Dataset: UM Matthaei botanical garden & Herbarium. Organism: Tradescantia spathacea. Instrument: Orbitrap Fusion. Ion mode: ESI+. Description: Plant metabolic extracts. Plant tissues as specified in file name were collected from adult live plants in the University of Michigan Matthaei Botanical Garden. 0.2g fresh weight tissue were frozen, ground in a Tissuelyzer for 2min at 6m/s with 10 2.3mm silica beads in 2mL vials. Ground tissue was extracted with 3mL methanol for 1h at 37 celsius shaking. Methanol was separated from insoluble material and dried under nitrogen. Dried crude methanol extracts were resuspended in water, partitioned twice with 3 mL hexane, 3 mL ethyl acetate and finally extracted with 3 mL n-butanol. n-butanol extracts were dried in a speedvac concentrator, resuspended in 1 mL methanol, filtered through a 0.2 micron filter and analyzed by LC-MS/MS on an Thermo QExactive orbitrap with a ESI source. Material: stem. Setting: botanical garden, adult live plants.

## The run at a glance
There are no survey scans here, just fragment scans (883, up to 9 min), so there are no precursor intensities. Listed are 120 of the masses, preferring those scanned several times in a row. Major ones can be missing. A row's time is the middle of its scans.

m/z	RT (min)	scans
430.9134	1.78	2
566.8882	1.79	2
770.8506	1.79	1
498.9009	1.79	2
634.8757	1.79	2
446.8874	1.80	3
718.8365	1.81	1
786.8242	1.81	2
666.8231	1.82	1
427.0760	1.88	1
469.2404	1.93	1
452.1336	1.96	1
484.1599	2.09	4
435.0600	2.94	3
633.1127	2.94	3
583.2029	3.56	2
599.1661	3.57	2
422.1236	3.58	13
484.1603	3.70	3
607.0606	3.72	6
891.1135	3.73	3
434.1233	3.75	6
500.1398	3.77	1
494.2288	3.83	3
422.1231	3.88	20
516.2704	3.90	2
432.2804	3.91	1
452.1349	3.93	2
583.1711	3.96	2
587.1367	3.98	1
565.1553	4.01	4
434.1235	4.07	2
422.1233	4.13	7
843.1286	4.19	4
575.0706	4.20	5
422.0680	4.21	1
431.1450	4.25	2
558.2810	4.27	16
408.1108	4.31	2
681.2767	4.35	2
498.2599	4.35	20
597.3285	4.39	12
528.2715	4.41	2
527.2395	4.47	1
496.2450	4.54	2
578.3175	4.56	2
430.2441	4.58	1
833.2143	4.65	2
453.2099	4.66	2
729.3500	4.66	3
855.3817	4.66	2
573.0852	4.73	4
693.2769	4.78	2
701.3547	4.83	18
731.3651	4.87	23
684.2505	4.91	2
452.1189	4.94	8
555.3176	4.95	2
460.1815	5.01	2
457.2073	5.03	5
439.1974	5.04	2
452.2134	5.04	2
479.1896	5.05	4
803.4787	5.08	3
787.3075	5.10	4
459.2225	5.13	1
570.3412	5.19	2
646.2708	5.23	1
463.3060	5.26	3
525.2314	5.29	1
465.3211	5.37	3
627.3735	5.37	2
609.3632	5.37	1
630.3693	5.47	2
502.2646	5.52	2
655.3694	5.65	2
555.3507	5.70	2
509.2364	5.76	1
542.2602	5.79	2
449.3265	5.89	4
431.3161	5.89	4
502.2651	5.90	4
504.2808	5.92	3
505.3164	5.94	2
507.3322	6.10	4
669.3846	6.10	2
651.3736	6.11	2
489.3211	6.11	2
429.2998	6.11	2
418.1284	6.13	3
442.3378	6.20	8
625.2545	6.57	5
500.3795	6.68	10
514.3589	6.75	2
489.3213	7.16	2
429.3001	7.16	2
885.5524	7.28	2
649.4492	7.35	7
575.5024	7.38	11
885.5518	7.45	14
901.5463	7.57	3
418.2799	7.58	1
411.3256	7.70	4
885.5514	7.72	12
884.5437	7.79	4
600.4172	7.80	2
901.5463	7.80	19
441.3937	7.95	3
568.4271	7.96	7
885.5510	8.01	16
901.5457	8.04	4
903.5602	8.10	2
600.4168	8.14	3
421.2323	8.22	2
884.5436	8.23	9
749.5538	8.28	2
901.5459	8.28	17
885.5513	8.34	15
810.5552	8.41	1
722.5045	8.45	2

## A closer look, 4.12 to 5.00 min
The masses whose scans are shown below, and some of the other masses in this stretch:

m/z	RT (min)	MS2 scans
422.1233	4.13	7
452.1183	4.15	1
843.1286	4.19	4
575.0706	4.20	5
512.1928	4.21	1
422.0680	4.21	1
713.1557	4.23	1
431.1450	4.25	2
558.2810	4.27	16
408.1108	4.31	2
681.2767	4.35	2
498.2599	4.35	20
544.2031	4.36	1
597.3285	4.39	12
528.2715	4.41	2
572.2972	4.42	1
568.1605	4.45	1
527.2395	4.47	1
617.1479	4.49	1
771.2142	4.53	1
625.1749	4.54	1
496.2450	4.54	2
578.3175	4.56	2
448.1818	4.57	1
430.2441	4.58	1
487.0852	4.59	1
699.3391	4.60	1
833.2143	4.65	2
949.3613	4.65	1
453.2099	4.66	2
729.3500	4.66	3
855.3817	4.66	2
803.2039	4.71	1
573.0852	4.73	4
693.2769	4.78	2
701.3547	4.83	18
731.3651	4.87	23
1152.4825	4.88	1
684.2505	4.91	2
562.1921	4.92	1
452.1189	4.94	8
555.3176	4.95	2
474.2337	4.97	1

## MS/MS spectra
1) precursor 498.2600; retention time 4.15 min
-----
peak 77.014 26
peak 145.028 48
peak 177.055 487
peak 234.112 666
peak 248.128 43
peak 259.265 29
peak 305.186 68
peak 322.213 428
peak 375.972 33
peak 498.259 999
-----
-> Di-feruloyl-spermidine, C27H35N3O6, [M+H]+, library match (level 2). SMILES COc1cc(C=CC(=O)NCCCCNCCCNC(=O)C=Cc2ccc(O)c(OC)c2)ccc1O.
Assigned peaks: m/z 498.259 C27H36N3O6+ precursor; m/z 322.213 C17H28N3O3+; m/z 305.186 C17H25N2O3+; m/z 234.112 C13H16NO3+ (*CCCNC(=O)C=Cc1ccc(O)c(OC)c1); m/z 177.055 C10H9O3+ feruloyl acylium; m/z 145.028 C9H5O2+

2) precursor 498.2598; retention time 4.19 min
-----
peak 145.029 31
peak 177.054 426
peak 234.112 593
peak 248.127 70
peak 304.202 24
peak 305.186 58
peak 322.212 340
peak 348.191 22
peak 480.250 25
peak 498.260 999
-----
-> Level 3: C27H35N3O6 | [M+H]+ | Di-feruloyl-spermidine or isomer | COc1cc(C=CC(=O)NCCCCNCCCNC(=O)C=Cc2ccc(O)c(OC)c2)ccc1O.
Assigned peaks: m/z 498.260 C27H36N3O6+ precursor; m/z 322.212 C17H28N3O3+; m/z 305.186 C17H25N2O3+; m/z 234.112 C13H16NO3+; m/z 177.054 C10H9O3+; m/z 145.029 C9H5O2+

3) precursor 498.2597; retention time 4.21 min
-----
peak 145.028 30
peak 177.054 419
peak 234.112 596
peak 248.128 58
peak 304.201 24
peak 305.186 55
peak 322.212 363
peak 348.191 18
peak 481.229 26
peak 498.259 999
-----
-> Level 2: Di-feruloyl-spermidine | C27H35N3O6 | [M+H]+ | COc1cc(C=CC(=O)NCCCCNCCCNC(=O)C=Cc2ccc(O)c(OC)c2)ccc1O.
Assigned peaks: m/z 498.259 C27H36N3O6+ precursor; m/z 322.212 C17H28N3O3+; m/z 305.186 C17H25N2O3+; m/z 234.112 C13H16NO3+ (*CCCNC(=O)C=Cc1ccc(O)c(OC)c1); m/z 177.054 C10H9O3+ feruloyl acylium; m/z 145.028 C9H5O2+

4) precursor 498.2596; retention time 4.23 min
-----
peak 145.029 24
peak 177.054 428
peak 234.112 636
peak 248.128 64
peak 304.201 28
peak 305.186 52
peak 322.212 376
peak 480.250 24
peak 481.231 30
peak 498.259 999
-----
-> C27H35N3O6, seen as [M+H]+. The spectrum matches Di-feruloyl-spermidine, COc1cc(C=CC(=O)NCCCCNCCCNC(=O)C=Cc2ccc(O)c(OC)c2)ccc1O (MSI level 2).
Assigned peaks: m/z 498.259 C27H36N3O6+ precursor; m/z 322.212 C17H28N3O3+; m/z 305.186 C17H25N2O3+; m/z 234.112 C13H16NO3+ (*CCCNC(=O)C=Cc1ccc(O)c(OC)c1); m/z 177.054 C10H9O3+ feruloyl acylium; m/z 145.029 C9H5O2+

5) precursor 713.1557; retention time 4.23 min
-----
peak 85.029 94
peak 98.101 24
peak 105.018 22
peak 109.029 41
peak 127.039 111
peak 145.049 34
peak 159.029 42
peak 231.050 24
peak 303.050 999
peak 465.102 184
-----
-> C30H33O20+; most likely C30H32O20 as [M+H]+. No structure assigned. Confidence 0.99.
Assigned peaks: m/z 465.102 C21H21O12+; m/z 303.050 C15H11O7+; m/z 159.029 C6H7O5+; m/z 127.039 C6H7O3+; m/z 109.029 C6H5O2+; m/z 85.029 C4H5O2+
Structure candidates for C30H32O20 [M+H]+, most likely first: 13% O=C(O)CC(=O)OCC1OC(Oc2c(-c3ccc(OC4OC(CO)C(O)C(O)C4O)c(O)c3)oc3cc(O)cc(O)c3c2=O)C(O)C(O)C1O; 11% O=C(O)CC(=O)OCC1OC(OCC2OC(Oc3c(-c4ccc(O)c(O)c4)oc4cc(O)cc(O)c4c3=O)C(O)C(O)C2O)C(O)C(O)C1O (in silico); 3% O=C(O)CC(=O)OCC1OC(Oc2c(-c3ccc(O)c(OC4OC(CO)C(O)C(O)C4O)c3)oc3cc(O)cc(O)c3c2=O)C(O)C(O)C1O (in silico); 73% other

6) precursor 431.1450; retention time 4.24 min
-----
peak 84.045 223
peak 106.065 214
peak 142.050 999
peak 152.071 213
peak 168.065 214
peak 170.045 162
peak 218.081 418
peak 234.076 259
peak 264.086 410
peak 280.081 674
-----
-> Best ion formula, uncertain: C21H23N2O8+. Confidence 0.51.
Assigned peaks: m/z 280.081 C13H14NO6+; m/z 264.086 C13H14NO5+; m/z 234.076 C12H12NO4+; m/z 218.081 C12H12NO3+; m/z 170.045 C7H8NO4+; m/z 168.065 C8H10NO3+; m/z 152.071 C8H10NO2+; m/z 142.050 C6H8NO3+; m/z 106.065 C7H8N+; m/z 84.045 C4H6NO+

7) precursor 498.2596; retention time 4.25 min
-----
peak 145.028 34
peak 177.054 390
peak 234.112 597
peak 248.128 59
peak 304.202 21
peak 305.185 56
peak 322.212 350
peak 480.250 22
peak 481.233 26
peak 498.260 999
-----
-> Neutral formula C27H35N3O6 ([M+H]+); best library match Di-feruloyl-spermidine, SMILES COc1cc(C=CC(=O)NCCCCNCCCNC(=O)C=Cc2ccc(O)c(OC)c2)ccc1O.
Assigned peaks: m/z 498.260 C27H36N3O6+ precursor; m/z 322.212 C17H28N3O3+; m/z 305.185 C17H25N2O3+; m/z 234.112 C13H16NO3+ (*CCCNC(=O)C=Cc1ccc(O)c(OC)c1); m/z 177.054 C10H9O3+ feruloyl acylium; m/z 145.028 C9H5O2+

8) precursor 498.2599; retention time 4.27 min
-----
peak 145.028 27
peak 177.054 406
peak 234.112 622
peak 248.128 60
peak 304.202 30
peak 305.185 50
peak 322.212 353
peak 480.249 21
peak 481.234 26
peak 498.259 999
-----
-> Neutral formula C27H35N3O6 ([M+H]+); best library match Di-feruloyl-spermidine, SMILES COc1cc(C=CC(=O)NCCCCNCCCNC(=O)C=Cc2ccc(O)c(OC)c2)ccc1O.
Assigned peaks: m/z 498.259 C27H36N3O6+ precursor; m/z 322.212 C17H28N3O3+; m/z 305.185 C17H25N2O3+; m/z 234.112 C13H16NO3+ (*CCCNC(=O)C=Cc1ccc(O)c(OC)c1); m/z 177.054 C10H9O3+ feruloyl acylium; m/z 145.028 C9H5O2+

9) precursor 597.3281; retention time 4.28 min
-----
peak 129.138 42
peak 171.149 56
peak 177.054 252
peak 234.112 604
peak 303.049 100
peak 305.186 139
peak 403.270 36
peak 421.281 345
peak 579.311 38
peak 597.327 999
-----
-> C32H45N4O7+; most likely C32H44N4O7 as [M+H]+. No structure assigned. Confidence 0.98.
Assigned peaks: m/z 597.327 C32H45N4O7+ precursor; m/z 421.281 C22H37N4O4+; m/z 305.186 C17H25N2O3+; m/z 234.112 C13H16NO3+; m/z 177.054 C10H9O3+; m/z 171.149 C9H19N2O+; m/z 129.138 C7H17N2+
Structure candidates for C32H44N4O7 [M+H]+, most likely first: 15% COc1cc(C=CC(=O)NCCCNCCCCN(CCCNC(C)=O)C(=O)C=Cc2ccc(O)c(OC)c2)ccc1O (in silico); 3% COc1cc(C=CC(=O)NCCCNCCCCNCCCNC(=O)C=Cc2ccc(OC(C)=O)c(OC)c2)ccc1O (in silico); 82% other

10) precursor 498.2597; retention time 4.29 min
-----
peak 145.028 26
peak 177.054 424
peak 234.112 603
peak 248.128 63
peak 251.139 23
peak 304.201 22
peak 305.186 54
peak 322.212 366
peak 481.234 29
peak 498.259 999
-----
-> Neutral formula C27H35N3O6 ([M+H]+); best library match Di-feruloyl-spermidine, SMILES COc1cc(C=CC(=O)NCCCCNCCCNC(=O)C=Cc2ccc(O)c(OC)c2)ccc1O.
Assigned peaks: m/z 498.259 C27H36N3O6+ precursor; m/z 322.212 C17H28N3O3+; m/z 305.186 C17H25N2O3+; m/z 234.112 C13H16NO3+ (*CCCNC(=O)C=Cc1ccc(O)c(OC)c1); m/z 177.054 C10H9O3+ feruloyl acylium; m/z 145.028 C9H5O2+

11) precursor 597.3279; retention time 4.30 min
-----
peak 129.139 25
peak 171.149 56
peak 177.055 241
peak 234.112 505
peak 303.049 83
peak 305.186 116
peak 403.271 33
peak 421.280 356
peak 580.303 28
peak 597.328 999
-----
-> C32H45N4O7+; most likely C32H44N4O7 as [M+H]+. No structure assigned. Confidence 0.99.
Assigned peaks: m/z 597.328 C32H45N4O7+ precursor; m/z 580.303 C32H42N3O7+; m/z 421.280 C22H37N4O4+; m/z 305.186 C17H25N2O3+; m/z 303.049 C15H11O7+; m/z 234.112 C13H16NO3+; m/z 177.055 C10H9O3+; m/z 171.149 C9H19N2O+; m/z 129.139 C7H17N2+
Structure candidates for C32H44N4O7 [M+H]+, most likely first: 15% COc1cc(C=CC(=O)NCCCNCCCCN(CCCNC(C)=O)C(=O)C=Cc2ccc(O)c(OC)c2)ccc1O (in silico); 3% COc1cc(C=CC(=O)NCCCNCCCCNCCCNC(=O)C=Cc2ccc(OC(C)=O)c(OC)c2)ccc1O (in silico); 82% other

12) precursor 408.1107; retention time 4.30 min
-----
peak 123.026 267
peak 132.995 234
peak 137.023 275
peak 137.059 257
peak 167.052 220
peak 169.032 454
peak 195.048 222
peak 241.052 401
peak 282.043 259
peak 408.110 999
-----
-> C19H22NO7S+ fits the precursor's mass; [M+H]+ of C19H21NO7S. Structure not assigned.
Assigned peaks: m/z 408.110 C19H22NO7S+ precursor; m/z 282.043 C12H12NO5S+; m/z 195.048 C10H11O2S+; m/z 169.032 C8H9O2S+; m/z 167.052 C9H11OS+; m/z 137.059 C8H9O2+; m/z 137.023 C7H5O3+; m/z 132.995 C4H5O3S+; m/z 123.026 C7H7S+

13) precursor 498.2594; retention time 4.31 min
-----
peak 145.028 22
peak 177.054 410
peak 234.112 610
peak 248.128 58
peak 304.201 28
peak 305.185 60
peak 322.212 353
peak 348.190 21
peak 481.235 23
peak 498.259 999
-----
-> Level 2: Di-feruloyl-spermidine | C27H35N3O6 | [M+H]+ | COc1cc(C=CC(=O)NCCCCNCCCNC(=O)C=Cc2ccc(O)c(OC)c2)ccc1O.
Assigned peaks: m/z 498.259 C27H36N3O6+ precursor; m/z 322.212 C17H28N3O3+; m/z 305.185 C17H25N2O3+; m/z 234.112 C13H16NO3+ (*CCCNC(=O)C=Cc1ccc(O)c(OC)c1); m/z 177.054 C10H9O3+ feruloyl acylium; m/z 145.028 C9H5O2+

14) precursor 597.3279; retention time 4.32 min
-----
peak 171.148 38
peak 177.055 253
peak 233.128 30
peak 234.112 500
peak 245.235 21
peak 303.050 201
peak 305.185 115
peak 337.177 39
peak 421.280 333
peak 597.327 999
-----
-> C32H45N4O7+; most likely C32H44N4O7 as [M+H]+. No structure assigned. Confidence 0.99.
Assigned peaks: m/z 597.327 C32H45N4O7+ precursor; m/z 421.280 C22H37N4O4+; m/z 337.177 C17H25N2O5+; m/z 305.185 C17H25N2O3+; m/z 303.050 C15H11O7+; m/z 245.235 C12H29N4O+; m/z 234.112 C13H16NO3+; m/z 233.128 C13H17N2O2+; m/z 177.055 C10H9O3+
Structure candidates for C32H44N4O7 [M+H]+, most likely first: 15% COc1cc(C=CC(=O)NCCCNCCCCN(CCCNC(C)=O)C(=O)C=Cc2ccc(O)c(OC)c2)ccc1O (in silico); 3% COc1cc(C=CC(=O)NCCCNCCCCNCCCNC(=O)C=Cc2ccc(OC(C)=O)c(OC)c2)ccc1O (in silico); 82% other

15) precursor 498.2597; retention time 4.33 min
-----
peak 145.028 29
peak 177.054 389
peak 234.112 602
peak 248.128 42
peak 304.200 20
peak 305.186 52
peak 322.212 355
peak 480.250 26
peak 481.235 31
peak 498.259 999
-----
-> C27H35N3O6, seen as [M+H]+. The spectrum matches Di-feruloyl-spermidine, COc1cc(C=CC(=O)NCCCCNCCCNC(=O)C=Cc2ccc(O)c(OC)c2)ccc1O (MSI level 2).
Assigned peaks: m/z 498.259 C27H36N3O6+ precursor; m/z 322.212 C17H28N3O3+; m/z 305.186 C17H25N2O3+; m/z 234.112 C13H16NO3+ (*CCCNC(=O)C=Cc1ccc(O)c(OC)c1); m/z 177.054 C10H9O3+ feruloyl acylium; m/z 145.028 C9H5O2+

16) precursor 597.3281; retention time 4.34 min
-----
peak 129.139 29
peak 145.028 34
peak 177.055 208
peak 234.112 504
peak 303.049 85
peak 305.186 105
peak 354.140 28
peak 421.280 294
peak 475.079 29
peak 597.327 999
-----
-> C32H45N4O7+; most likely C32H44N4O7 as [M+H]+. No structure assigned. Confidence 0.98.
Assigned peaks: m/z 597.327 C32H45N4O7+ precursor; m/z 421.280 C22H37N4O4+; m/z 305.186 C17H25N2O3+; m/z 234.112 C13H16NO3+; m/z 177.055 C10H9O3+; m/z 145.028 C9H5O2+; m/z 129.139 C7H17N2+
Structure candidates for C32H44N4O7 [M+H]+, most likely first: 15% COc1cc(C=CC(=O)NCCCNCCCCN(CCCNC(C)=O)C(=O)C=Cc2ccc(O)c(OC)c2)ccc1O (in silico); 3% COc1cc(C=CC(=O)NCCCNCCCCNCCCNC(=O)C=Cc2ccc(OC(C)=O)c(OC)c2)ccc1O (in silico); 82% other

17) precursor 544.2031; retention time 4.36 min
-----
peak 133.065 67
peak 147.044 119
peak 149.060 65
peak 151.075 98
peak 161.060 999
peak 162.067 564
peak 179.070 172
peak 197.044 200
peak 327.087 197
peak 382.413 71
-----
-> Best ion formula, uncertain: C24H34NO13+. Confidence 0.61.
Assigned peaks: m/z 197.044 C9H9O5+; m/z 179.070 C10H11O3+; m/z 162.067 C10H10O2+•; m/z 161.060 C10H9O2+; m/z 151.075 C9H11O2+; m/z 149.060 C9H9O2+; m/z 147.044 C9H7O2+; m/z 133.065 C9H9O+
Structure candidates for C24H30O13 [M+NH4]+, most likely first: 11% COc1cc(C(=O)OCC23C4OC5(O)CC(C)(O4)C2(OC2OC(CO)C(O)C(O)C2O)CC53)ccc1O; 89% other

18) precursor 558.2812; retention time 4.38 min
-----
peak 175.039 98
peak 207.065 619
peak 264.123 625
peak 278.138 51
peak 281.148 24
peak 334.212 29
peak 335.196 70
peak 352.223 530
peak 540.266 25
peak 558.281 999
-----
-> Tentatively N(1),N(8)-bis(sinapoyl)-spermidine, COc1cc(C=CC(=O)NCCCCNCCCNC(=O)C=Cc2cc(OC)c(O)c(OC)c2)cc(OC)c1O (C29H39N3O8, [M+H]+). Confidence 0.55.
Assigned peaks: m/z 558.281 C29H40N3O8+ precursor; m/z 352.223 C18H30N3O4+; m/z 335.196 C18H27N2O4+; m/z 334.212 C18H28N3O3+; m/z 278.138 C15H20NO4+; m/z 264.123 C14H18NO4+; m/z 207.065 C11H11O4+; m/z 175.039 C10H7O3+
Structure candidates for C29H39N3O8 [M+H]+, most likely first: 55% N(1),N(8)-bis(sinapoyl)-spermidine, COc1cc(C=CC(=O)NCCCCNCCCNC(=O)C=Cc2cc(OC)c(O)c(OC)c2)cc(OC)c1O; 11% COc1cc(C=CC(=O)NCCCCN(CCCN)C(=O)C=Cc2cc(OC)c(O)c(OC)c2)cc(OC)c1O; 9% COc1cc(C=CC(=O)NCCCN(CCCCN)C(=O)C=Cc2cc(OC)c(O)c(OC)c2)cc(OC)c1O; 25% other

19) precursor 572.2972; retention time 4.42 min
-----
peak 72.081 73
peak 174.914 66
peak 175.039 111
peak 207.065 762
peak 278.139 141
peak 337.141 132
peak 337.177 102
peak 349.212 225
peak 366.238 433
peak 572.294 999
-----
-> Best ion formula, uncertain: C30H42N3O8+. Confidence 0.79.
Assigned peaks: m/z 572.294 C30H42N3O8+ precursor; m/z 366.238 C19H32N3O4+; m/z 349.212 C19H29N2O4+; m/z 337.177 C17H25N2O5+; m/z 337.141 C16H21N2O6+; m/z 278.139 C15H20NO4+; m/z 207.065 C11H11O4+; m/z 175.039 C10H7O3+; m/z 72.081 C4H10N+

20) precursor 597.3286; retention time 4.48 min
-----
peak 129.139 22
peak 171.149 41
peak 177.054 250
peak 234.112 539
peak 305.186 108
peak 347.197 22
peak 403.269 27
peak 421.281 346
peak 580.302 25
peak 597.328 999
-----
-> C32H45N4O7+; most likely C32H44N4O7 as [M+H]+. No structure assigned. Confidence 0.98.
Assigned peaks: m/z 597.328 C32H45N4O7+ precursor; m/z 580.302 C32H42N3O7+; m/z 421.281 C22H37N4O4+; m/z 347.197 C19H27N2O4+; m/z 305.186 C17H25N2O3+; m/z 234.112 C13H16NO3+; m/z 177.054 C10H9O3+; m/z 171.149 C9H19N2O+; m/z 129.139 C7H17N2+
Structure candidates for C32H44N4O7 [M+H]+, most likely first: 15% COc1cc(C=CC(=O)NCCCNCCCCN(CCCNC(C)=O)C(=O)C=Cc2ccc(O)c(OC)c2)ccc1O (in silico); 3% COc1cc(C=CC(=O)NCCCNCCCCNCCCNC(=O)C=Cc2ccc(OC(C)=O)c(OC)c2)ccc1O (in silico); 82% other

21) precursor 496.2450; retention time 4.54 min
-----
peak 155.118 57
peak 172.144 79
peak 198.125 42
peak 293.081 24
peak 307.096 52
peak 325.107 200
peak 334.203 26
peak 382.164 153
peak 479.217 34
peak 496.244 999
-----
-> C27H34N3O6+; most likely C27H33N3O6 as [M+H]+. No structure assigned. Confidence 0.82.
Assigned peaks: m/z 496.244 C27H34N3O6+ precursor; m/z 479.217 C27H31N2O6+; m/z 382.164 C22H24NO5+; m/z 334.203 C19H28NO4+; m/z 325.107 C19H17O5+; m/z 307.096 C19H15O4+; m/z 293.081 C18H13O4+; m/z 198.125 C9H16N3O2+; m/z 172.144 C8H18N3O+; m/z 155.118 C8H15N2O+
Structure candidates for C27H33N3O6 [M+H]+, most likely first: 14% COc1cc2cc(OC)c1C=CC(=O)NCCCCNCCCNC(=O)C=Cc1ccc(O)c(c1)O2; 13% COc1ccc2cc1Oc1cc(cc(OC)c1O)C=CC(=O)NCCCCNCCCNC(=O)C=C2; 4% COc1c2ccc(c1OC)Oc1cc(ccc1O)C=CC(=O)NCCCNCCCCNC(=O)C=C2; 69% other

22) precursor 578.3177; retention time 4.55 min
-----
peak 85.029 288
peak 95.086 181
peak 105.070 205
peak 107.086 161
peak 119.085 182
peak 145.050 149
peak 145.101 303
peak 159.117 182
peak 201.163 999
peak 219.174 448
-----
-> C27H48NO12+; most likely C27H44O12 as [M+NH4]+. No structure assigned. Confidence 0.98.
Assigned peaks: m/z 219.174 C15H23O+; m/z 201.163 C15H21+; m/z 159.117 C12H15+; m/z 145.101 C11H13+; m/z 145.050 C6H9O4+; m/z 119.085 C9H11+; m/z 107.086 C8H11+; m/z 105.070 C8H9+; m/z 95.086 C7H11+; m/z 85.029 C4H5O2+

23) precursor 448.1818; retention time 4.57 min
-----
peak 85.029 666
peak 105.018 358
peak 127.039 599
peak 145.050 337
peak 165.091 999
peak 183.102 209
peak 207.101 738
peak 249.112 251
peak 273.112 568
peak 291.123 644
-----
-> C19H30NO11+; most likely C19H26O11 as [M+NH4]+. No structure assigned. Confidence 0.99.
Assigned peaks: m/z 291.123 C16H19O5+; m/z 273.112 C16H17O4+; m/z 249.112 C14H17O4+; m/z 207.101 C12H15O3+; m/z 183.102 C10H15O3+; m/z 165.091 C10H13O2+; m/z 145.050 C6H9O4+; m/z 127.039 C6H7O3+; m/z 105.018 C3H5O4+; m/z 85.029 C4H5O2+

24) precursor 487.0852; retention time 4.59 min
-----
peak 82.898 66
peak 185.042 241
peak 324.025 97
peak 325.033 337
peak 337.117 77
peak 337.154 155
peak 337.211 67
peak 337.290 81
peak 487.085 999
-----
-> [M+Na]+ of C21H20O12; a weak lead is Isoquercitroside, O=c1c(OC2OC(C(O)CO)C(O)C2O)c(-c2ccc(O)c(O)c2)oc2cc(O)cc(O)c12 or something close to it. A better scan would help confirm this. Confidence 0.57.
Assigned peaks: m/z 487.085 C21H20NaO12+ precursor; m/z 325.033 C15H10NaO7+; m/z 324.025 C15H9NaO7+•; m/z 185.042 C6H10NaO5+
Structure candidates for C21H20O12 [M+Na]+, most likely first: 40% Isoquercitroside, O=c1c(OC2OC(C(O)CO)C(O)C2O)c(-c2ccc(O)c(O)c2)oc2cc(O)cc(O)c12; 4% O=c1c(OC2OC(CO)C(O)C(O)C2O)c(-c2ccc(O)c(O)c2)oc2c(O)ccc(O)c12; 3% O=c1c(OC2OC(O)C(O)C(O)C2CO)c(-c2ccc(O)c(O)c2)oc2cc(O)cc(O)c12; 3% O=c1c(OC2OC(C(O)CO)C(O)C2O)c(-c2ccc(O)cc2)oc2c(O)c(O)cc(O)c12; 3% O=c1c(OC2OC(CO)C(O)C(O)C2O)c(-c2ccc(O)c(O)c2)oc2ccc(O)c(O)c12; 47% other

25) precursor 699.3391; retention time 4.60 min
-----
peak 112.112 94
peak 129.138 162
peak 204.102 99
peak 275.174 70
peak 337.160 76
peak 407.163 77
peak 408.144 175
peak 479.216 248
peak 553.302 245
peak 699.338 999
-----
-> Best ion formula, uncertain: C39H47N4O8+. Another ion of the same compound would help confirm this. Confidence 0.61.
Assigned peaks: m/z 699.338 C39H47N4O8+ precursor; m/z 553.302 C30H41N4O6+; m/z 408.144 C23H22NO6+; m/z 204.102 C12H14NO2+; m/z 129.138 C7H17N2+; m/z 112.112 C7H14N+

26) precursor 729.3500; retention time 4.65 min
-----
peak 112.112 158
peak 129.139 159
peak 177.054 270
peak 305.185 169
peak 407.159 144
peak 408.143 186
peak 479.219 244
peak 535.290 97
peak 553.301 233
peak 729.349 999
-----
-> Low-mass fragments fit 129.139 C7H17N2+, 112.112 C7H14N+. Formula: undetermined. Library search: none.

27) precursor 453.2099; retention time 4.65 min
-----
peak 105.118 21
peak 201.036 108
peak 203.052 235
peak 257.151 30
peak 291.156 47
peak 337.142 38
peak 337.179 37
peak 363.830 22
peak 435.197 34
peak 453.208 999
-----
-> Best ion formula, uncertain: C21H34NaO9+. Confidence 0.83.
Assigned peaks: m/z 453.208 C21H34NaO9+ precursor; m/z 435.197 C21H32NaO8+; m/z 291.156 C15H24NaO4+; m/z 257.151 C15H22NaO2+; m/z 203.052 C6H12NaO6+

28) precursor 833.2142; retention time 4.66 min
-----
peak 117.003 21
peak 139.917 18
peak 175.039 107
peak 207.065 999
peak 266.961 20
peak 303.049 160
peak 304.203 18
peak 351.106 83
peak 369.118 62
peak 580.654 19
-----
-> [M+H]+ of C38H40O21; a weak lead is Quercetin 3-(6'''-sinapylglucosyl)(1->2)-galactoside, COc1cc(C=CC(=O)OCC2OC(OC3C(Oc4c(-c5ccc(O)c(O)c5)oc5cc(O)cc(O)c5c4=O)OC(CO)C(O)C3O)C(O)C(O)C2O)cc(OC)c1O or something close to it. Confidence 0.53. Class: Flavonoids.
Assigned peaks: m/z 369.118 C17H21O9+; m/z 351.106 C17H19O8+; m/z 303.049 C15H11O7+; m/z 207.065 C11H11O4+; m/z 175.039 C10H7O3+
Structure candidates for C38H40O21 [M+H]+, most likely first: 22% Quercetin 3-(6'''-sinapylglucosyl)(1->2)-galactoside, COc1cc(C=CC(=O)OCC2OC(OC3C(Oc4c(-c5ccc(O)c(O)c5)oc5cc(O)cc(O)c5c4=O)OC(CO)C(O)C3O)C(O)C(O)C2O)cc(OC)c1O; 4% COc1cc(C=CC(=O)OC2C(OC3C(Oc4c(-c5ccc(O)c(O)c5)oc5cc(O)cc(O)c5c4=O)OC(CO)C(O)C3O)OC(CO)C(O)C2O)cc(OC)c1O (in silico); 4% COc1cc(C=CC(=O)OCC2OC(Oc3c(-c4ccc(O)c(O)c4)oc4cc(O)cc(O)c4c3=O)C(OC3OC(CO)C(O)C(O)C3O)C(O)C2O)cc(OC)c1O (in silico); 70% other

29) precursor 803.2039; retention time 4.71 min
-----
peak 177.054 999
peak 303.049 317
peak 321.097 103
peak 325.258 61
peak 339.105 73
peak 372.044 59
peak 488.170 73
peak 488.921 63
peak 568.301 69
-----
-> C37H39O20+; most likely C37H38O20 as [M+H]+. No structure assigned. Confidence 0.95. Class: Flavonoids.
Assigned peaks: m/z 321.097 C16H17O7+; m/z 303.049 C15H11O7+; m/z 177.054 C10H9O3+
Structure candidates for C37H38O20 [M+H]+, most likely first: 18% COc1cc(C=CC(=O)OCC2OC(OC3C(Oc4c(-c5ccc(O)c(O)c5)oc5cc(O)cc(O)c5c4=O)OC(CO)C(O)C3O)C(O)C(O)C2O)ccc1O; 14% COc1cc(C=CC(=O)OCC2OC(Oc3c(-c4ccc(O)c(O)c4)oc4cc(O)cc(O)c4c3=O)C(OC3OC(CO)C(O)C(O)C3O)C(O)C2O)ccc1O; 4% COc1cc(C=CC(=O)OC2C(Oc3c(-c4ccc(O)c(O)c4)oc4cc(OC5OC(CO)C(O)C(O)C5O)cc(O)c4c3=O)OC(CO)C(O)C2O)ccc1O; 64% other

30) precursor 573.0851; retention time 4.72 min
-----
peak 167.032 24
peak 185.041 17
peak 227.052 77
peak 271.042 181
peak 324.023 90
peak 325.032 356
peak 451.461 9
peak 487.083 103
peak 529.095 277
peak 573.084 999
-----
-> Formula C24H22O15, ion [M+Na]+. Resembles Quercetin 3-O-malonylglucoside (O=C(O)CC(=O)OCC1OC(Oc2c(-c3ccc(O)c(O)c3)oc3cc(O)cc(O)c3c2=O)C(O)C(O)C1O) but not peak for peak; possibly an isomer.
Assigned peaks: m/z 573.084 C24H22NaO15+ precursor; m/z 529.095 C23H22NaO13+; m/z 487.083 C21H20NaO12+; m/z 325.032 C15H10NaO7+; m/z 324.023 C15H9NaO7+•; m/z 271.042 C9H12NaO8+; m/z 227.052 C8H12NaO6+; m/z 167.032 C6H8NaO4+

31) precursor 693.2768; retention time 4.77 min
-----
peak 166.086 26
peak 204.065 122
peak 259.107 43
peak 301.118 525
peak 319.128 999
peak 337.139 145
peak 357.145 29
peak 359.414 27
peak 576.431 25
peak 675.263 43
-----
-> C35H41N4O11+; most likely C35H40N4O11 as [M+H]+. No structure assigned. Confidence 0.74. Class: Tetrapyrroles and derivatives.
Assigned peaks: m/z 675.263 C35H39N4O10+; m/z 337.139 C16H21N2O6+; m/z 319.128 C16H19N2O5+; m/z 301.118 C16H17N2O4+; m/z 259.107 C14H15N2O3+; m/z 204.065 C11H10NO3+
Structure candidates for C35H40N4O11 [M+H]+, most likely first: 11% COC(=O)C1C(=O)c2c([nH]c(Cc3[nH]c(C=O)c(C)c3CCO)c2C)C1c1[nH]c(C=C2NC(=O)C(C(O)CO)=C2CO)c(C)c1CCC(=O)O (in silico); 89% other

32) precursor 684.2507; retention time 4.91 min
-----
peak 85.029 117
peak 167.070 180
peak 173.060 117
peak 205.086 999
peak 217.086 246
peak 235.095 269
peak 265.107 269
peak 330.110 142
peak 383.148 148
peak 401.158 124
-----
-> C31H42NO16+; most likely C31H38O16 as [M+NH4]+. No structure assigned. Confidence 0.96.
Assigned peaks: m/z 401.158 C22H25O7+; m/z 383.148 C22H23O6+; m/z 330.110 C18H18O6+•; m/z 265.107 C14H17O5+; m/z 217.086 C13H13O3+; m/z 205.086 C12H13O3+; m/z 173.060 C11H9O2+; m/z 167.070 C9H11O3+; m/z 85.029 C4H5O2+
Structure candidates for C31H38O16 [M+NH4]+, most likely first: 22% COc1cc(C2OCC3C(c4cc(OC)c(OC5OC(COC(=O)CC(=O)O)C(O)C(O)C5O)c(OC)c4)OCC23)cc(OC)c1O (in silico); 78% other

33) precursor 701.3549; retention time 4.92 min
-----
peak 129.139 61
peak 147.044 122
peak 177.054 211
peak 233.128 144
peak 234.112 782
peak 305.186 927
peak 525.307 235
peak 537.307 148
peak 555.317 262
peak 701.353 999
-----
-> Tentatively COc1cc(C=CC(=O)NCCCNCCCCN(CCCNC(=O)C=Cc2ccc(O)c(OC)c2)C(=O)C=Cc2ccc(O)cc2)ccc1O (C39H48N4O8, [M+H]+). Confidence 0.68.
Assigned peaks: m/z 701.353 C39H49N4O8+ precursor; m/z 555.317 C30H43N4O6+; m/z 537.307 C30H41N4O5+; m/z 525.307 C29H41N4O5+; m/z 305.186 C17H25N2O3+; m/z 234.112 C13H16NO3+; m/z 233.128 C13H17N2O2+; m/z 177.054 C10H9O3+; m/z 147.044 C9H7O2+; m/z 129.139 C7H17N2+
Structure candidates for C39H48N4O8 [M+H]+, most likely first: 68% COc1cc(C=CC(=O)NCCCNCCCCN(CCCNC(=O)C=Cc2ccc(O)c(OC)c2)C(=O)C=Cc2ccc(O)cc2)ccc1O; 3% COc1cc(C=CC(=O)NCCCNCCCCN(CCCNC(=O)C=Cc2ccc(O)cc2)C(=O)C=Cc2ccc(O)c(OC)c2)ccc1O (in silico); 29% other

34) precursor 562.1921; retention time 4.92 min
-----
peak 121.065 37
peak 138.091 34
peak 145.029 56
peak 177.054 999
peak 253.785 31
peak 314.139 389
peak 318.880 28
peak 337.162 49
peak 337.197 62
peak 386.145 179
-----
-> C27H32NO12+; most likely C27H31NO12 as [M+H]+. No structure assigned. Confidence 0.98. Class: Organooxygen compounds.
Assigned peaks: m/z 386.145 C17H24NO9+; m/z 314.139 C18H20NO4+; m/z 177.054 C10H9O3+; m/z 145.029 C9H5O2+

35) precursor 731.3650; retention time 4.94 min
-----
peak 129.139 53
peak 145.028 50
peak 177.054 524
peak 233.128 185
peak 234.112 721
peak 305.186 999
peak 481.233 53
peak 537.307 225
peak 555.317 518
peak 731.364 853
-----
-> C40H51N4O9+; most likely C40H50N4O9 as [M+H]+. No structure assigned. Confidence 0.98.
Assigned peaks: m/z 731.364 C40H51N4O9+ precursor; m/z 555.317 C30H43N4O6+; m/z 481.233 C27H33N2O6+; m/z 305.186 C17H25N2O3+; m/z 234.112 C13H16NO3+; m/z 233.128 C13H17N2O2+; m/z 177.054 C10H9O3+; m/z 145.028 C9H5O2+; m/z 129.139 C7H17N2+
Structure candidates for C40H50N4O9 [M+H]+, most likely first: 21% COc1cc(C=CC(=O)NCCCNCCCCN(CCCNC(=O)C=Cc2ccc(O)c(OC)c2)C(=O)C=Cc2ccc(O)c(OC)c2)ccc1O (in silico); 79% other

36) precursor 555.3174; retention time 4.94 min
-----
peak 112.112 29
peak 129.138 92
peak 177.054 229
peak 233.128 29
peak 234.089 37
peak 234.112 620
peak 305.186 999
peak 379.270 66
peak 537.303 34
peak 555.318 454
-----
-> [M+H]+ of C30H42N4O6; a weak lead is COc1cc(C=CC(=O)NCCCNCCCCNCCCNC(=O)C=Cc2ccc(O)c(OC)c2)ccc1O or something close to it. Confidence 0.52. Class: Phenols.
Assigned peaks: m/z 555.318 C30H43N4O6+ precursor; m/z 379.270 C20H35N4O3+; m/z 305.186 C17H25N2O3+; m/z 234.112 C13H16NO3+; m/z 177.054 C10H9O3+; m/z 129.138 C7H17N2+
Structure candidates for C30H42N4O6 [M+H]+, most likely first: 35% COc1cc(C=CC(=O)NCCCNCCCCNCCCNC(=O)C=Cc2ccc(O)c(OC)c2)ccc1O; 5% COc1cc(C=CC(=O)N(CCCN)CCCCN(CCCN)C(=O)C=Cc2ccc(O)c(OC)c2)ccc1O; 4% COc1ccc(C=CC(=O)NCCCNCCCCNCCCNC(=O)C=Cc2ccc(OC)c(O)c2)cc1O (in silico); 56% other

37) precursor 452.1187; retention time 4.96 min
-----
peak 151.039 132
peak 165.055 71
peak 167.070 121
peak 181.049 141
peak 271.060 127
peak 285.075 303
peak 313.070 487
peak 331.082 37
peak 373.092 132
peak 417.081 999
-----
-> C20H22NO11+; most likely C20H18O11 as [M+NH4]+. No structure assigned. Confidence 0.97.
Assigned peaks: m/z 417.081 C20H17O10+; m/z 373.092 C19H17O8+; m/z 313.070 C17H13O6+; m/z 285.075 C16H13O5+; m/z 271.060 C15H11O5+; m/z 181.049 C9H9O4+; m/z 167.070 C9H11O3+; m/z 165.055 C9H9O3+; m/z 151.039 C8H7O3+

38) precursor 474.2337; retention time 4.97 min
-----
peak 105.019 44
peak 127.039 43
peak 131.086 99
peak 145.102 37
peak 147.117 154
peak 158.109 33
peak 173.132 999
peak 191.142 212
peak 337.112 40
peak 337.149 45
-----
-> C22H36NO10+; most likely C22H32O10 as [M+NH4]+. No structure assigned. Confidence 0.93.
Assigned peaks: m/z 337.149 C14H25O9+; m/z 337.112 C13H21O10+; m/z 191.142 C13H19O+; m/z 173.132 C13H17+; m/z 147.117 C11H15+; m/z 131.086 C10H11+; m/z 127.039 C6H7O3+; m/z 105.019 C3H5O4+

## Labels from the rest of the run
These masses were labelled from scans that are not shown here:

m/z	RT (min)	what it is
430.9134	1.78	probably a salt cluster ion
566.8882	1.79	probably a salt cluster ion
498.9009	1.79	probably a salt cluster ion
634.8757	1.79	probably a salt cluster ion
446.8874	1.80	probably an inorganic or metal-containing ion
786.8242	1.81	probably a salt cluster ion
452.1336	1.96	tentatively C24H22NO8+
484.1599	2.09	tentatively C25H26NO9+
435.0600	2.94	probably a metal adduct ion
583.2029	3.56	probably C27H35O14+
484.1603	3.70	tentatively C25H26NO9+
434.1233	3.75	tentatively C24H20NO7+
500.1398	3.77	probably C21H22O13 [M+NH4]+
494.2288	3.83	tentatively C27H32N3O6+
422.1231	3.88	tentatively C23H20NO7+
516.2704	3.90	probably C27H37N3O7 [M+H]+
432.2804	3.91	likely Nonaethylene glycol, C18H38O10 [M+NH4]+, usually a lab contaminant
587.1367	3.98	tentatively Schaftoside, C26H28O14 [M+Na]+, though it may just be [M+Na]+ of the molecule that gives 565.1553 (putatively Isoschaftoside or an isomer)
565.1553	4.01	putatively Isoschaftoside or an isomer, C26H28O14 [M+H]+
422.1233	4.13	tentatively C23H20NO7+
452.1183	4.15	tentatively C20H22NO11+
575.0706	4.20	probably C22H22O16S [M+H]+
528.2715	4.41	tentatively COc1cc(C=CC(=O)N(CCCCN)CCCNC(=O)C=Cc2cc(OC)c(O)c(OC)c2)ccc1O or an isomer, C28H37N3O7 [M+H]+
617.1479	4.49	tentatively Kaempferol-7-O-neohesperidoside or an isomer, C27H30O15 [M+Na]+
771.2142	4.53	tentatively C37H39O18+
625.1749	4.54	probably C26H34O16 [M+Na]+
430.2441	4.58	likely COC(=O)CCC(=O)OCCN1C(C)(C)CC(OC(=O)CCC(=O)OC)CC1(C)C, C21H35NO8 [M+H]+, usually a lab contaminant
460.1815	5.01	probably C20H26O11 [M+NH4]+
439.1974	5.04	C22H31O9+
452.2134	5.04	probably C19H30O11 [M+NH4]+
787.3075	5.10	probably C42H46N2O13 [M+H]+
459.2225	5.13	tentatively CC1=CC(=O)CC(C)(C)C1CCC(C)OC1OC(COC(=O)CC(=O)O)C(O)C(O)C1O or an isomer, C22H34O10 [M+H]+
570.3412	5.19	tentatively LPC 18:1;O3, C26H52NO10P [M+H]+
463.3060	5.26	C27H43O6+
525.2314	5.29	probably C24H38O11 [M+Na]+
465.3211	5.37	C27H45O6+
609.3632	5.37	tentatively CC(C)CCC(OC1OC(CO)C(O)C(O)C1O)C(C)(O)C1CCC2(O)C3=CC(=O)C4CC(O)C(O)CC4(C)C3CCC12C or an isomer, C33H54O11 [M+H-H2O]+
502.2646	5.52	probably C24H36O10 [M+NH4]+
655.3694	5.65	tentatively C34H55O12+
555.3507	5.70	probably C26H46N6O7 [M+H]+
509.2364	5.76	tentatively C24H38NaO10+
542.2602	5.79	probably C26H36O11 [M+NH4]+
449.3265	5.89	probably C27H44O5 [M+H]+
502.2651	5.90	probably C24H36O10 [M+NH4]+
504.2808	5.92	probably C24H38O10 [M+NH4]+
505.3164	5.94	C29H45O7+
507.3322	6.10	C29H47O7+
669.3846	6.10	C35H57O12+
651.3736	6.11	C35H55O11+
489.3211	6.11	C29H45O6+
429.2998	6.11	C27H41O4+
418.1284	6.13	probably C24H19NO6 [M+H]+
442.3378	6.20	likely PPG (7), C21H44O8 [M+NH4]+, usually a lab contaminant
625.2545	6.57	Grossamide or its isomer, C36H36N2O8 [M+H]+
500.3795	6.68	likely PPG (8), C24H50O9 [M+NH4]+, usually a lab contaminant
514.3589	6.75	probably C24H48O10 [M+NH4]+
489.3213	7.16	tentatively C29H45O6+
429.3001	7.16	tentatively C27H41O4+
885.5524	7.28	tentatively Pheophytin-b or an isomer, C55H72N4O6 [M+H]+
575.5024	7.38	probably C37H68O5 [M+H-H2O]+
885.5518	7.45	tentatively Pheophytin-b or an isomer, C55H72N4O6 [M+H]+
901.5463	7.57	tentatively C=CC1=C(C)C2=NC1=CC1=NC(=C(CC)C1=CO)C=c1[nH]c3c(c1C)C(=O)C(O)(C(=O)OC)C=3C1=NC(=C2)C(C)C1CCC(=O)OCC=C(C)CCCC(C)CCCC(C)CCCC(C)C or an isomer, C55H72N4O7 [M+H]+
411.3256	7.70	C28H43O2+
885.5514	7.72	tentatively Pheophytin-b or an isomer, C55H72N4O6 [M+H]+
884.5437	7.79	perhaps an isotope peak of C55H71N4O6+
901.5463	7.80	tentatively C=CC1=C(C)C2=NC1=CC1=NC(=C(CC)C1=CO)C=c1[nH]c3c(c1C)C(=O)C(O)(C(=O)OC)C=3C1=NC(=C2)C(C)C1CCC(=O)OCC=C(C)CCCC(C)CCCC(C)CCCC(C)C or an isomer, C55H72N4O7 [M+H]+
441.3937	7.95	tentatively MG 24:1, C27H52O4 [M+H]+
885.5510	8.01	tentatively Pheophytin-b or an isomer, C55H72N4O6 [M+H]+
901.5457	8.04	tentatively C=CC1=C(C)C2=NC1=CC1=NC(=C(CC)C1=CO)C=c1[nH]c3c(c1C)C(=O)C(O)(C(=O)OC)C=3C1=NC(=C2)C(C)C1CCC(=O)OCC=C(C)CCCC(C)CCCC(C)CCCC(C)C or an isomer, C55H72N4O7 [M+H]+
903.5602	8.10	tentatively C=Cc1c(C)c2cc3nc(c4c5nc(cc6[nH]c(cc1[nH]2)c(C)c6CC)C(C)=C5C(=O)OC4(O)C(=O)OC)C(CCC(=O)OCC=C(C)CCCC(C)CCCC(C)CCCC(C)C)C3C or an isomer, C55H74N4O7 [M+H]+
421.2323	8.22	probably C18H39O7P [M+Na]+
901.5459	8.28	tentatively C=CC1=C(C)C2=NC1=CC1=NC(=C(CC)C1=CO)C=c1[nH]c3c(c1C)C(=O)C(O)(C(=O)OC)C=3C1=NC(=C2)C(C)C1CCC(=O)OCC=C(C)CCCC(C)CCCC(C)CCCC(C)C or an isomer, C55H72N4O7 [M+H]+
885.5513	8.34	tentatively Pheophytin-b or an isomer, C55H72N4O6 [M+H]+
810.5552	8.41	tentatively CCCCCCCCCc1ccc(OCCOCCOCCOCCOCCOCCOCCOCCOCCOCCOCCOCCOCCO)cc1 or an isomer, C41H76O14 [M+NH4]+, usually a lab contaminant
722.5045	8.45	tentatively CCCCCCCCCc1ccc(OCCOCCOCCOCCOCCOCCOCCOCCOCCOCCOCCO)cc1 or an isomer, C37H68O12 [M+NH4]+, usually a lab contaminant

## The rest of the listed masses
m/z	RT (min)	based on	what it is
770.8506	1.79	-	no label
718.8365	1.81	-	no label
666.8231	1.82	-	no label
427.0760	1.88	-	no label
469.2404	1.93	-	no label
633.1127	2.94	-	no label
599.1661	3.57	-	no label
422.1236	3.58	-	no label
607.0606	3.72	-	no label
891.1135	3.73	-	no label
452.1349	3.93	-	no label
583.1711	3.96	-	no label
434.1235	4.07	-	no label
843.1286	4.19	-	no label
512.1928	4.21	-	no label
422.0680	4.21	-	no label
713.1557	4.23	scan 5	probably C30H32O20 [M+H]+
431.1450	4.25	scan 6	tentatively C21H23N2O8+
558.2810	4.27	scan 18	tentatively N(1),N(8)-bis(sinapoyl)-spermidine, C29H39N3O8 [M+H]+
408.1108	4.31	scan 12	probably C19H21NO7S [M+H]+
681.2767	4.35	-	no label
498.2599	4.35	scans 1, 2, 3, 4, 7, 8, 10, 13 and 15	putatively Di-feruloyl-spermidine, C27H35N3O6 [M+H]+
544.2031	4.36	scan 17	tentatively C24H34NO13+
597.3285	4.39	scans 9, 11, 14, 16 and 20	probably C32H44N4O7 [M+H]+
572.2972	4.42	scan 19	tentatively C30H42N3O8+
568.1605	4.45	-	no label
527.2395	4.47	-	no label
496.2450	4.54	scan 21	probably C27H33N3O6 [M+H]+
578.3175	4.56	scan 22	probably C27H44O12 [M+NH4]+
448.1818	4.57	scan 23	probably C19H26O11 [M+NH4]+
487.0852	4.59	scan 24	tentatively Isoquercitroside or an isomer, C21H20O12 [M+Na]+
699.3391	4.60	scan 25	tentatively C39H47N4O8+
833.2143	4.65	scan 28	tentatively Quercetin 3-(6'''-sinapylglucosyl)(1->2)-galactoside or an isomer, C38H40O21 [M+H]+
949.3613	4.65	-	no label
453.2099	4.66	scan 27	tentatively C21H34NaO9+
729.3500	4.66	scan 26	no label
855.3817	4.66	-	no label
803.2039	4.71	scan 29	probably C37H38O20 [M+H]+
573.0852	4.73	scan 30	tentatively Quercetin 3-O-malonylglucoside or an isomer, C24H22O15 [M+Na]+
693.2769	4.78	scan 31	probably C35H40N4O11 [M+H]+
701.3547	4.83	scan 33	tentatively COc1cc(C=CC(=O)NCCCNCCCCN(CCCNC(=O)C=Cc2ccc(O)c(OC)c2)C(=O)C=Cc2ccc(O)cc2)ccc1O, C39H48N4O8 [M+H]+
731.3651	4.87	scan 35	probably C40H50N4O9 [M+H]+
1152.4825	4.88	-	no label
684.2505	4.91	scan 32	probably C31H38O16 [M+NH4]+
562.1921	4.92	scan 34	probably C27H31NO12 [M+H]+
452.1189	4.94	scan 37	probably C20H18O11 [M+NH4]+
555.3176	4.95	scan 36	tentatively COc1cc(C=CC(=O)NCCCNCCCCNCCCNC(=O)C=Cc2ccc(O)c(OC)c2)ccc1O or an isomer, C30H42N4O6 [M+H]+
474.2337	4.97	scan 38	probably C22H32O10 [M+NH4]+
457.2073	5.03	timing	probably [M+H]+ of the molecule that gives 474.2337 (C22H32O10)
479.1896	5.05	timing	probably [M+Na]+ of the molecule that gives 474.2337 (C22H32O10)
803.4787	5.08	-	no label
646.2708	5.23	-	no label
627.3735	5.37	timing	probably [M+H]+ of the molecule that gives 609.3632 (C33H54O11)
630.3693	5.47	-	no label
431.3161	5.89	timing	probably [M+H-H2O]+ of the molecule that gives 449.3265 (C27H44O5)
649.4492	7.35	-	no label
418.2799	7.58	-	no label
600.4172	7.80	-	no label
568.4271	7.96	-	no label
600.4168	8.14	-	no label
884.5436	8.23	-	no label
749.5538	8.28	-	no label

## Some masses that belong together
- At 4.97 min, 3 masses probably come from one molecule, C22H32O10: 474.2337 [M+NH4]+, 457.2073 [M+H]+ and 479.1896 [M+Na]+.
- At 5.37 min, 2 masses probably come from one molecule, tentatively CC(C)CCC(OC1OC(CO)C(O)C(O)C1O)C(C)(O)C1CCC2(O)C3=CC(=O)C4CC(O)C(O)CC4(C)C3CCC12C or an isomer (C33H54O11): 609.3632 [M+H-H2O]+ and 627.3735 [M+H]+.
- At 5.89 min, 2 masses probably come from one molecule, C27H44O5: 449.3265 [M+H]+ and 431.3161 [M+H-H2O]+.